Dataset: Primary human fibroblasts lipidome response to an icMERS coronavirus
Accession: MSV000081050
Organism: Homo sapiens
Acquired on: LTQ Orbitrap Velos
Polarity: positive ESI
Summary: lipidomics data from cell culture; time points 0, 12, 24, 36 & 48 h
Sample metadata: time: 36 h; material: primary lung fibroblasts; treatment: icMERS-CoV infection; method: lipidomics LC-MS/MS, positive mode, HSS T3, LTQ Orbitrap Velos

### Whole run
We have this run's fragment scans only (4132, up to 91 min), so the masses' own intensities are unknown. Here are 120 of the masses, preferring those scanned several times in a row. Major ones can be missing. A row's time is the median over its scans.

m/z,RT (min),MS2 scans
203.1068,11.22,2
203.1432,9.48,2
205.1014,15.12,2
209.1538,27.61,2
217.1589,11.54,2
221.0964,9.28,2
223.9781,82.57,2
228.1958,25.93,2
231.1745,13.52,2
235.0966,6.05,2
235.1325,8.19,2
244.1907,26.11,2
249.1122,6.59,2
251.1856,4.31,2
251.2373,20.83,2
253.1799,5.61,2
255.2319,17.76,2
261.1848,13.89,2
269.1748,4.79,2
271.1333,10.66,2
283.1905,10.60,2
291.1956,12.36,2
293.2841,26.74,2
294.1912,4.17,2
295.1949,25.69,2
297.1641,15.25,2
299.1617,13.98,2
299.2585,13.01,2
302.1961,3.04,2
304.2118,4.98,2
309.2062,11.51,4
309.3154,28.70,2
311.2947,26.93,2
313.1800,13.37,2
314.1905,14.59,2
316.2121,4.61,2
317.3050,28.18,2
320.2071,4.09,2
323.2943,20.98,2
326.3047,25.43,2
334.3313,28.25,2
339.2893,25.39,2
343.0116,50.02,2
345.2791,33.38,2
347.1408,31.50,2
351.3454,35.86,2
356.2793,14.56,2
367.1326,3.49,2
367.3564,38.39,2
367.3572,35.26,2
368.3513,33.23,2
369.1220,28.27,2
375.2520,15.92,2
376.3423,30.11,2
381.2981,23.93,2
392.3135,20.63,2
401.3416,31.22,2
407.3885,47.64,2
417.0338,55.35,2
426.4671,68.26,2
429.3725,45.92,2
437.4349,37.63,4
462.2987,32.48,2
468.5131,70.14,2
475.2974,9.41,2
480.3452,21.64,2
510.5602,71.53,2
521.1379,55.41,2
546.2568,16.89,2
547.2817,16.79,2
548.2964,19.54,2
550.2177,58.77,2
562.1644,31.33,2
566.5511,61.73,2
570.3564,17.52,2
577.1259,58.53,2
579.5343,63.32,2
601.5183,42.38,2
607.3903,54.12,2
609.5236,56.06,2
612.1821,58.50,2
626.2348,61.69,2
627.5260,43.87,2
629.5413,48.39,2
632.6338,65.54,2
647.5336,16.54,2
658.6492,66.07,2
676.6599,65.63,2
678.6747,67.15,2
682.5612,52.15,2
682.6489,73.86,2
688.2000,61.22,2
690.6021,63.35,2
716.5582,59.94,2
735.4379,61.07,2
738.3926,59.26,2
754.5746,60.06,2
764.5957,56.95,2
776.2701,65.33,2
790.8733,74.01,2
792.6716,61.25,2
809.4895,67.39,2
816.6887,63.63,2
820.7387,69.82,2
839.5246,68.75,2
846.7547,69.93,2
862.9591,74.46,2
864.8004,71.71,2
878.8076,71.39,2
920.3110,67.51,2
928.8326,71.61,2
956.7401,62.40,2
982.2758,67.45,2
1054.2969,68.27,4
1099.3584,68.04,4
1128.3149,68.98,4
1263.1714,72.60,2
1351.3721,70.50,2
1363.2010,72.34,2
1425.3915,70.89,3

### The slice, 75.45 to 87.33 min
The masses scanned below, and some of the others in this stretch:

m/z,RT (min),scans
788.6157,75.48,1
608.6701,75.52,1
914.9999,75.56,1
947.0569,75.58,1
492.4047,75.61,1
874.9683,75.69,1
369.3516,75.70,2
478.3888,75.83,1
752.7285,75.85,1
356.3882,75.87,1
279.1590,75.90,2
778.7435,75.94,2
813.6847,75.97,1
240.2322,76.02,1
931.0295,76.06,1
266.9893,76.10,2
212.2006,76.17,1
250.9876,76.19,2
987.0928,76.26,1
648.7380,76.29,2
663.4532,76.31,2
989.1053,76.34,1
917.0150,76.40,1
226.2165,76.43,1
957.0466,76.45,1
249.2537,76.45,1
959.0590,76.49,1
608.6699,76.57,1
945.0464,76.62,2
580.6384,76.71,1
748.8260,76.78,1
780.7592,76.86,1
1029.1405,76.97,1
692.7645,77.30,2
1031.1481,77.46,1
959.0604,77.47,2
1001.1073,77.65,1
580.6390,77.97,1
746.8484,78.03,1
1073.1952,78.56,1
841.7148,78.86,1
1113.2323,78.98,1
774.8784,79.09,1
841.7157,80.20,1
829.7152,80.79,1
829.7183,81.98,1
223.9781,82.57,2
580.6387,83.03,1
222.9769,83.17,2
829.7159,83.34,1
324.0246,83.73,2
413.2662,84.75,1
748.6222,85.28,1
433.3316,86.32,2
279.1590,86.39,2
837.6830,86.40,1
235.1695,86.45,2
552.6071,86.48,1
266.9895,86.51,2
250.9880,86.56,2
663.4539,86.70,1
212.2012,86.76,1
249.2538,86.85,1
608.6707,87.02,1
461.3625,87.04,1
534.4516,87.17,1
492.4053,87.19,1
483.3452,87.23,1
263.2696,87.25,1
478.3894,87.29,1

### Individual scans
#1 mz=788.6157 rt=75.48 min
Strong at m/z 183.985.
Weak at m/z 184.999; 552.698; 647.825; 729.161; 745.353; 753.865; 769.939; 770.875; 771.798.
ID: Best ion formula, uncertain: C44H87NO8P+. A better scan would help confirm this. Some main peaks are unassigned, so the spectrum may be mixed.

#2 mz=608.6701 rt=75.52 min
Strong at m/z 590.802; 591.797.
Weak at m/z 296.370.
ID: Likely inorganic or metal-containing ion. A better scan would help confirm this. Confidence 0.78.

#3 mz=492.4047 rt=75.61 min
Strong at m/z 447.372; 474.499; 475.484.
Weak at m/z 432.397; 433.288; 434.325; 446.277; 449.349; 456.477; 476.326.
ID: Best ion formula, uncertain: C30H54NO4+. A better scan would help confirm this. Some main peaks are unassigned, so the spectrum may be mixed.

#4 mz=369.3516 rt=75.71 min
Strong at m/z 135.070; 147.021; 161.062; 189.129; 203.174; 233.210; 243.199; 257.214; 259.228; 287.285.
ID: Ion formula C27H45+; adduct and structure open. A better scan would help confirm this. Some main peaks are unassigned, so the spectrum may be mixed.

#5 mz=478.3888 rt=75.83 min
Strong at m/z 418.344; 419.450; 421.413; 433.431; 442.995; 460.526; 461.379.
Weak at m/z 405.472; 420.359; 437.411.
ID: Best ion formula, uncertain: C29H52NO4+. Some main peaks are unassigned, so the spectrum may be mixed.

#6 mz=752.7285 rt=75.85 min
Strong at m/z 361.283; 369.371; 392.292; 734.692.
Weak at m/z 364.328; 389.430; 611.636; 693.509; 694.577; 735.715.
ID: Best ion formula, uncertain: C51H94NO2+.

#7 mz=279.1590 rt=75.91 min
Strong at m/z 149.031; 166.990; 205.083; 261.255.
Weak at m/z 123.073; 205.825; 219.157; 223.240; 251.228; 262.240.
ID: Ion formula C16H23O4+; adduct and structure open. A better scan would help confirm this. Some main peaks are unassigned, so the spectrum may be mixed.

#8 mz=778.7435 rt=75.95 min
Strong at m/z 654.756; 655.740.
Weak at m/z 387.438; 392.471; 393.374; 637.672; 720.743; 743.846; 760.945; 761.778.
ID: Best ion formula, uncertain: C53H96NO2+. Some main peaks are unassigned, so the spectrum may be mixed.

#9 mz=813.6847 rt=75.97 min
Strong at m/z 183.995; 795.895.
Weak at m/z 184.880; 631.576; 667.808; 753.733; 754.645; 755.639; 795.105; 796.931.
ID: Best ion formula, uncertain: C47H94N2O6P+. A better scan would help confirm this.

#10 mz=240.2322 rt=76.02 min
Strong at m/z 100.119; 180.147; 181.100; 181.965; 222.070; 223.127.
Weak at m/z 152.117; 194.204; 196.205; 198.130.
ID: Best ion formula, uncertain: C15H30NO+. Some main peaks are unassigned, so the spectrum may be mixed.

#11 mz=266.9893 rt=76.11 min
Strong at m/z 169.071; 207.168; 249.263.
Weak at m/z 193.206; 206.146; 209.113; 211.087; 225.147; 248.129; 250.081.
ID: Likely inorganic or metal-containing ion. A better scan would help confirm this. Confidence 0.78.

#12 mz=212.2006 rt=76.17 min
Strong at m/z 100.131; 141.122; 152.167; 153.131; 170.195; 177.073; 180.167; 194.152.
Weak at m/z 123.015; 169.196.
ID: Best ion formula, uncertain: C13H26NO+. A better scan would help confirm this. Some main peaks are unassigned, so the spectrum may be mixed.

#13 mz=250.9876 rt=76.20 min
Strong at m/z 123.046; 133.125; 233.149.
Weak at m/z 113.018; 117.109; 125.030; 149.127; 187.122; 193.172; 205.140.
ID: Likely inorganic or metal-containing ion. A better scan would help confirm this. Confidence 0.78.

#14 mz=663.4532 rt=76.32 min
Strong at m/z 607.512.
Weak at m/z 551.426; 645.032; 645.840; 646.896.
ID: Ion formula C42H64O4P+; adduct and structure open. A better scan would help confirm this. Some main peaks are unassigned, so the spectrum may be mixed.

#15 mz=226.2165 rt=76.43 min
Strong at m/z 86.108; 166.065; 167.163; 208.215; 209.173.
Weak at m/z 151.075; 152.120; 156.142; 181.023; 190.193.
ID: Best ion formula, uncertain: C14H28NO+. Another ion of the same compound would help confirm this. Some main peaks are unassigned, so the spectrum may be mixed.

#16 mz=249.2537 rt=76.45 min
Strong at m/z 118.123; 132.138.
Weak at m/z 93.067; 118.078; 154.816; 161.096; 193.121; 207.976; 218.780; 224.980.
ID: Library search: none. No confident formula. Fragments with one fitting formula: 132.138 C7H18NO+, 118.123 C6H16NO+.

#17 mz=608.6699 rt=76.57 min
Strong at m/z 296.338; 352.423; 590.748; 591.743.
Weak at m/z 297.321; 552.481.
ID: Likely inorganic or metal-containing ion. A better scan would help confirm this. Confidence 0.78.

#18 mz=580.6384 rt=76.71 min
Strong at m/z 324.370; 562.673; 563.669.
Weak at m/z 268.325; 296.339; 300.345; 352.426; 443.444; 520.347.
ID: Likely inorganic or metal-containing ion. Confidence 0.80.

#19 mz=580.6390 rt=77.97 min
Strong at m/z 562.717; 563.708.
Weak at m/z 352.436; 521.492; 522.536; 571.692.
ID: Likely inorganic or metal-containing ion. Confidence 0.80.

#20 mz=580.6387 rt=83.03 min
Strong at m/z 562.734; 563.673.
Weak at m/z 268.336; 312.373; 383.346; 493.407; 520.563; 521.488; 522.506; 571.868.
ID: Likely inorganic or metal-containing ion. Confidence 0.65.

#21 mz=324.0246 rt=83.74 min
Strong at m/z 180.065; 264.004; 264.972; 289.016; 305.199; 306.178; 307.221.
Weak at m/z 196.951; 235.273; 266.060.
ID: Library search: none. No confident formula. Mass differences fit C2H4O2 to 264.004.

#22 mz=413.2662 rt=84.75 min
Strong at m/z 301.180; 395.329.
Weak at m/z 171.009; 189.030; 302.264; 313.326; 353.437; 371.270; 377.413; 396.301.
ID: Best ion formula, uncertain: C24H38NaO4+. Confidence 0.86. Class: Phenol esters.
Fragment ions: 301.180: C19H25O3+

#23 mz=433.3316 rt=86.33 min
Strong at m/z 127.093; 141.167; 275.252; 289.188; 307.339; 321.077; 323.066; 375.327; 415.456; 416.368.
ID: Best ion formula, uncertain: C27H45O4+. Some main peaks are unassigned, so the spectrum may be mixed.

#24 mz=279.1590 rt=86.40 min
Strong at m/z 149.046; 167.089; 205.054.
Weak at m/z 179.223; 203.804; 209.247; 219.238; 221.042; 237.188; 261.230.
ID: Ion formula C16H23O4+; adduct and structure open. A better scan would help confirm this. Some main peaks are unassigned, so the spectrum may be mixed.

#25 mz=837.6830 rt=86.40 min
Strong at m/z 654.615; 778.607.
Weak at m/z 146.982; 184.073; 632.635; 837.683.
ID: Probably SM 42:1;O2, C47H95N2O6P, as [M+Na]+. Confidence 0.80.
Fragment ions: 837.683: C47H95N2NaO6P+ precursor; 778.607: C44H86NNaO6P+ loss of C3H9N; 654.615: C42H81NNaO2+; 146.982: C2H5NaO4P+

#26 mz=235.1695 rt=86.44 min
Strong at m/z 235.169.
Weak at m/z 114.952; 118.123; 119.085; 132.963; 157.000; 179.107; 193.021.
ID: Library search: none. No confident formula. Mass differences fit C4H8 to 179.107.

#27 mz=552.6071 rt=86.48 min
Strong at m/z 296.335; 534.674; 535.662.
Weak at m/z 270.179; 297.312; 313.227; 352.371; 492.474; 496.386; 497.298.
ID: Likely inorganic or metal-containing ion. Confidence 0.80.

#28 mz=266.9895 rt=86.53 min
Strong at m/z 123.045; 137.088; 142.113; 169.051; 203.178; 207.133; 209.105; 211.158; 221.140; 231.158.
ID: Likely inorganic or metal-containing ion. A better scan would help confirm this. Confidence 0.78.

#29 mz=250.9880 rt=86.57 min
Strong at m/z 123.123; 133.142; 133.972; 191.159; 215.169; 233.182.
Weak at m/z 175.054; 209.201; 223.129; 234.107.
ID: Likely inorganic or metal-containing ion. A better scan would help confirm this. Confidence 0.78.

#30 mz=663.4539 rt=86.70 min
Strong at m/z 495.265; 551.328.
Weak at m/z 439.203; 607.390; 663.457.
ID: Likely Tris(2,4-di-tert-butylphenyl)phosphate, CC(C)(C)c1ccc(OP(=O)(Oc2ccc(C(C)(C)C)cc2C(C)(C)C)Oc2ccc(C(C)(C)C)cc2C(C)(C)C)c(C(C)(C)C)c1 (C42H63O4P, [M+H]+). Confidence 0.80.
Ranked candidates for C42H63O4P [M+H]+: Tris(2,4-di-tert-butylphenyl)phosphate, CC(C)(C)c1ccc(OP(=O)(Oc2ccc(C(C)(C)C)cc2C(C)(C)C)Oc2ccc(C(C)(C)C)cc2C(C)(C)C)c(C(C)(C)C)c1, p=80%; tris(3,5-ditert-butylphenyl) phosphate, CC(C)(C)c1cc(OP(=O)(Oc2cc(C(C)(C)C)cc(C(C)(C)C)c2)Oc2cc(C(C)(C)C)cc(C(C)(C)C)c2)cc(C(C)(C)C)c1, p=4%; none of these, p=16%
Fragment ions: 663.457: C42H64O4P+ precursor; 607.390: C38H56O4P+ loss of C4H8; 551.328: C34H48O4P+; 495.265: C30H40O4P+; 439.203: C26H32O4P+

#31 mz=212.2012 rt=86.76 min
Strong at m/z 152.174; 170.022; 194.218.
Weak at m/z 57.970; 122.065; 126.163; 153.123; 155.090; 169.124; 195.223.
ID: Best ion formula, uncertain: C13H26NO+. A better scan would help confirm this. Some main peaks are unassigned, so the spectrum may be mixed.

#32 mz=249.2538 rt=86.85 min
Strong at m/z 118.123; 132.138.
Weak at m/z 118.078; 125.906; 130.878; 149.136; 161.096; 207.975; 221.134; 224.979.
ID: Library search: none. No confident formula. Fragments with one fitting formula: 132.138 C7H18NO+, 118.123 C6H16NO+.

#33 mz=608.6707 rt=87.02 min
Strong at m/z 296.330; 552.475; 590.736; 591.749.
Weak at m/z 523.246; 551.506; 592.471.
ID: Best ion formula, uncertain: C41H86NO+.

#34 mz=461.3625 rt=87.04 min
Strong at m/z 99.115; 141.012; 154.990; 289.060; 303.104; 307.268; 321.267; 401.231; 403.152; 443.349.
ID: Best ion formula, uncertain: C29H49O4+. A better scan would help confirm this. Some main peaks are unassigned, so the spectrum may be mixed.

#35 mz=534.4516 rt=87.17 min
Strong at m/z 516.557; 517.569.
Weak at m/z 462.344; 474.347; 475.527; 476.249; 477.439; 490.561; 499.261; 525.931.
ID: Best ion formula, uncertain: C33H60NO4+. A better scan would help confirm this.

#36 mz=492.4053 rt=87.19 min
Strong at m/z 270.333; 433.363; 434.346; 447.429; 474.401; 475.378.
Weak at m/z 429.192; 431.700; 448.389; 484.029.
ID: Best ion formula, uncertain: C30H54NO4+. Some main peaks are unassigned, so the spectrum may be mixed.

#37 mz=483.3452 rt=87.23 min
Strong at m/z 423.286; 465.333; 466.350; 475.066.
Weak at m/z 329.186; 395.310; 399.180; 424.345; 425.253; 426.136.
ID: Best ion formula, uncertain: C29H48NaO4+. Another ion of the same compound would help confirm this.

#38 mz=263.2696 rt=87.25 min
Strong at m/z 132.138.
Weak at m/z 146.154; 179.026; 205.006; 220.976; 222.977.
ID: Best ion formula, uncertain: C14H35N2O2+. Confidence 0.81.
Fragment ions: 132.138: C7H18NO+

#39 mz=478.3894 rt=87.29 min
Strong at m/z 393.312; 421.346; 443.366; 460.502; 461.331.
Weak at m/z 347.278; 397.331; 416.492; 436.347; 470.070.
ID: Best ion formula, uncertain: C29H52NO4+. A better scan would help confirm this. Some main peaks are unassigned, so the spectrum may be mixed.

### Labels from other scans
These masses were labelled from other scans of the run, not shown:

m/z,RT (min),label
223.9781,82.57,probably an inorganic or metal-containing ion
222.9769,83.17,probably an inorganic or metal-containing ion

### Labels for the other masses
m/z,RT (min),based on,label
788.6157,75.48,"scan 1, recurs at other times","tentatively C44H87NO8P+ (the spectrum may be mixed) (perhaps background, or a peak's tail)"
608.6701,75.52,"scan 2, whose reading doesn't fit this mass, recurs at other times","not assigned (perhaps background, or a peak's tail)"
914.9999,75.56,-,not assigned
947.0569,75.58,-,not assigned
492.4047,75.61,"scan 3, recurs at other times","tentatively C30H54NO4+ (the spectrum may be mixed) (perhaps background, or a peak's tail)"
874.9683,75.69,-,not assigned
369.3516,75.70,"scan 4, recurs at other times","probably C27H45+ (the spectrum may be mixed) (perhaps background, or a peak's tail)"
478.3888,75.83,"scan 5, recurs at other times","tentatively C29H52NO4+ (the spectrum may be mixed) (perhaps background, or a peak's tail)"
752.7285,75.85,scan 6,tentatively C51H94NO2+
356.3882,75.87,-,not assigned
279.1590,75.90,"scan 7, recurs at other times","probably C16H23O4+ (the spectrum may be mixed) (perhaps background, or a peak's tail)"
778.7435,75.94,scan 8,tentatively C53H96NO2+ (the spectrum may be mixed)
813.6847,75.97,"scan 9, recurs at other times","tentatively C47H94N2O6P+ (perhaps background, or a peak's tail)"
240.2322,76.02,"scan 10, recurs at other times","tentatively C15H30NO+ (the spectrum may be mixed) (perhaps background, or a peak's tail)"
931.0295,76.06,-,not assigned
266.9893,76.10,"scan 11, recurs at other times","probably an inorganic or metal-containing ion (perhaps background, or a peak's tail)"
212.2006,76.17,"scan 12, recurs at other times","tentatively C13H26NO+ (the spectrum may be mixed) (perhaps background, or a peak's tail)"
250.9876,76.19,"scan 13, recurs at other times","probably an inorganic or metal-containing ion (perhaps background, or a peak's tail)"
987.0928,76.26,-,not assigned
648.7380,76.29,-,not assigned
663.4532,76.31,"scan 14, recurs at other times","probably C42H64O4P+ (the spectrum may be mixed) (perhaps background, or a peak's tail)"
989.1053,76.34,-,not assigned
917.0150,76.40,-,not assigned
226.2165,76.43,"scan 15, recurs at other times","tentatively C14H28NO+ (the spectrum may be mixed) (perhaps background, or a peak's tail)"
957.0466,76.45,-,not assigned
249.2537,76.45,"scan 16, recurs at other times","not assigned (perhaps background, or a peak's tail)"
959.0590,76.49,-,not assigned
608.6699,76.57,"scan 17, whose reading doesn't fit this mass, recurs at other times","not assigned (perhaps background, or a peak's tail)"
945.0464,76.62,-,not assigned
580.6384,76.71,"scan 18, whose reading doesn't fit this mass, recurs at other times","not assigned (perhaps background, or a peak's tail)"
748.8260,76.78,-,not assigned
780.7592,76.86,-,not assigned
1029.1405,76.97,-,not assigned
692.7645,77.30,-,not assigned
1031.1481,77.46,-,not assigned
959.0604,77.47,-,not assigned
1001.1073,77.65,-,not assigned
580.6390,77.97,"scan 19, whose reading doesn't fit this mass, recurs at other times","not assigned (perhaps background, or a peak's tail)"
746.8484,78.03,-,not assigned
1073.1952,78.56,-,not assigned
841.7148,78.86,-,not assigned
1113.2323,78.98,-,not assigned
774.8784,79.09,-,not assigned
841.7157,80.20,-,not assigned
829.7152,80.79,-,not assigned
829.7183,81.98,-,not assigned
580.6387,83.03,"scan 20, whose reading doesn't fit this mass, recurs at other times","not assigned (perhaps background, or a peak's tail)"
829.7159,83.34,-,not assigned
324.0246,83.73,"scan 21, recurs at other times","not assigned (perhaps background, or a peak's tail)"
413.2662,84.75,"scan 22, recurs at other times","tentatively C24H38NaO4+ (perhaps background, or a peak's tail)"
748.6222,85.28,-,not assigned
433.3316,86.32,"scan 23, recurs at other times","tentatively C27H45O4+ (the spectrum may be mixed) (perhaps background, or a peak's tail)"
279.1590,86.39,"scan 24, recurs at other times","probably C16H23O4+ (the spectrum may be mixed) (perhaps background, or a peak's tail)"
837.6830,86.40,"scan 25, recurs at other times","likely SM 42:1;O2, C47H95N2O6P [M+Na]+ (perhaps background, or a peak's tail)"
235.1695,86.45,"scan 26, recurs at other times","not assigned (perhaps background, or a peak's tail)"
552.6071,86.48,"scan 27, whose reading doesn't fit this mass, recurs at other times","not assigned (perhaps background, or a peak's tail)"
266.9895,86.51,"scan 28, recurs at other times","probably an inorganic or metal-containing ion (perhaps background, or a peak's tail)"
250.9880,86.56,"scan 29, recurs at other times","probably an inorganic or metal-containing ion (perhaps background, or a peak's tail)"
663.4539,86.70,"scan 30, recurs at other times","likely Tris(2,4-di-tert-butylphenyl)phosphate, C42H63O4P [M+H]+, usually a lab contaminant (perhaps background, or a peak's tail)"
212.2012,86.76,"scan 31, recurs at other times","tentatively C13H26NO+ (the spectrum may be mixed) (perhaps background, or a peak's tail)"
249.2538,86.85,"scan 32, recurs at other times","not assigned (perhaps background, or a peak's tail)"
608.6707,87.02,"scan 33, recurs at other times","tentatively C41H86NO+ (perhaps background, or a peak's tail)"
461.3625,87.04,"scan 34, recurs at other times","tentatively C29H49O4+ (the spectrum may be mixed) (perhaps background, or a peak's tail)"
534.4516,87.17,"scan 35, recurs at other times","tentatively C33H60NO4+ (perhaps background, or a peak's tail)"
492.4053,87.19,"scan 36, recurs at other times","tentatively C30H54NO4+ (the spectrum may be mixed) (perhaps background, or a peak's tail)"
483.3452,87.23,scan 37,tentatively C29H48NaO4+
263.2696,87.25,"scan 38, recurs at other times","tentatively C14H35N2O2+ (perhaps background, or a peak's tail)"
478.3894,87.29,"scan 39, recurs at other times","tentatively C29H52NO4+ (the spectrum may be mixed) (perhaps background, or a peak's tail)"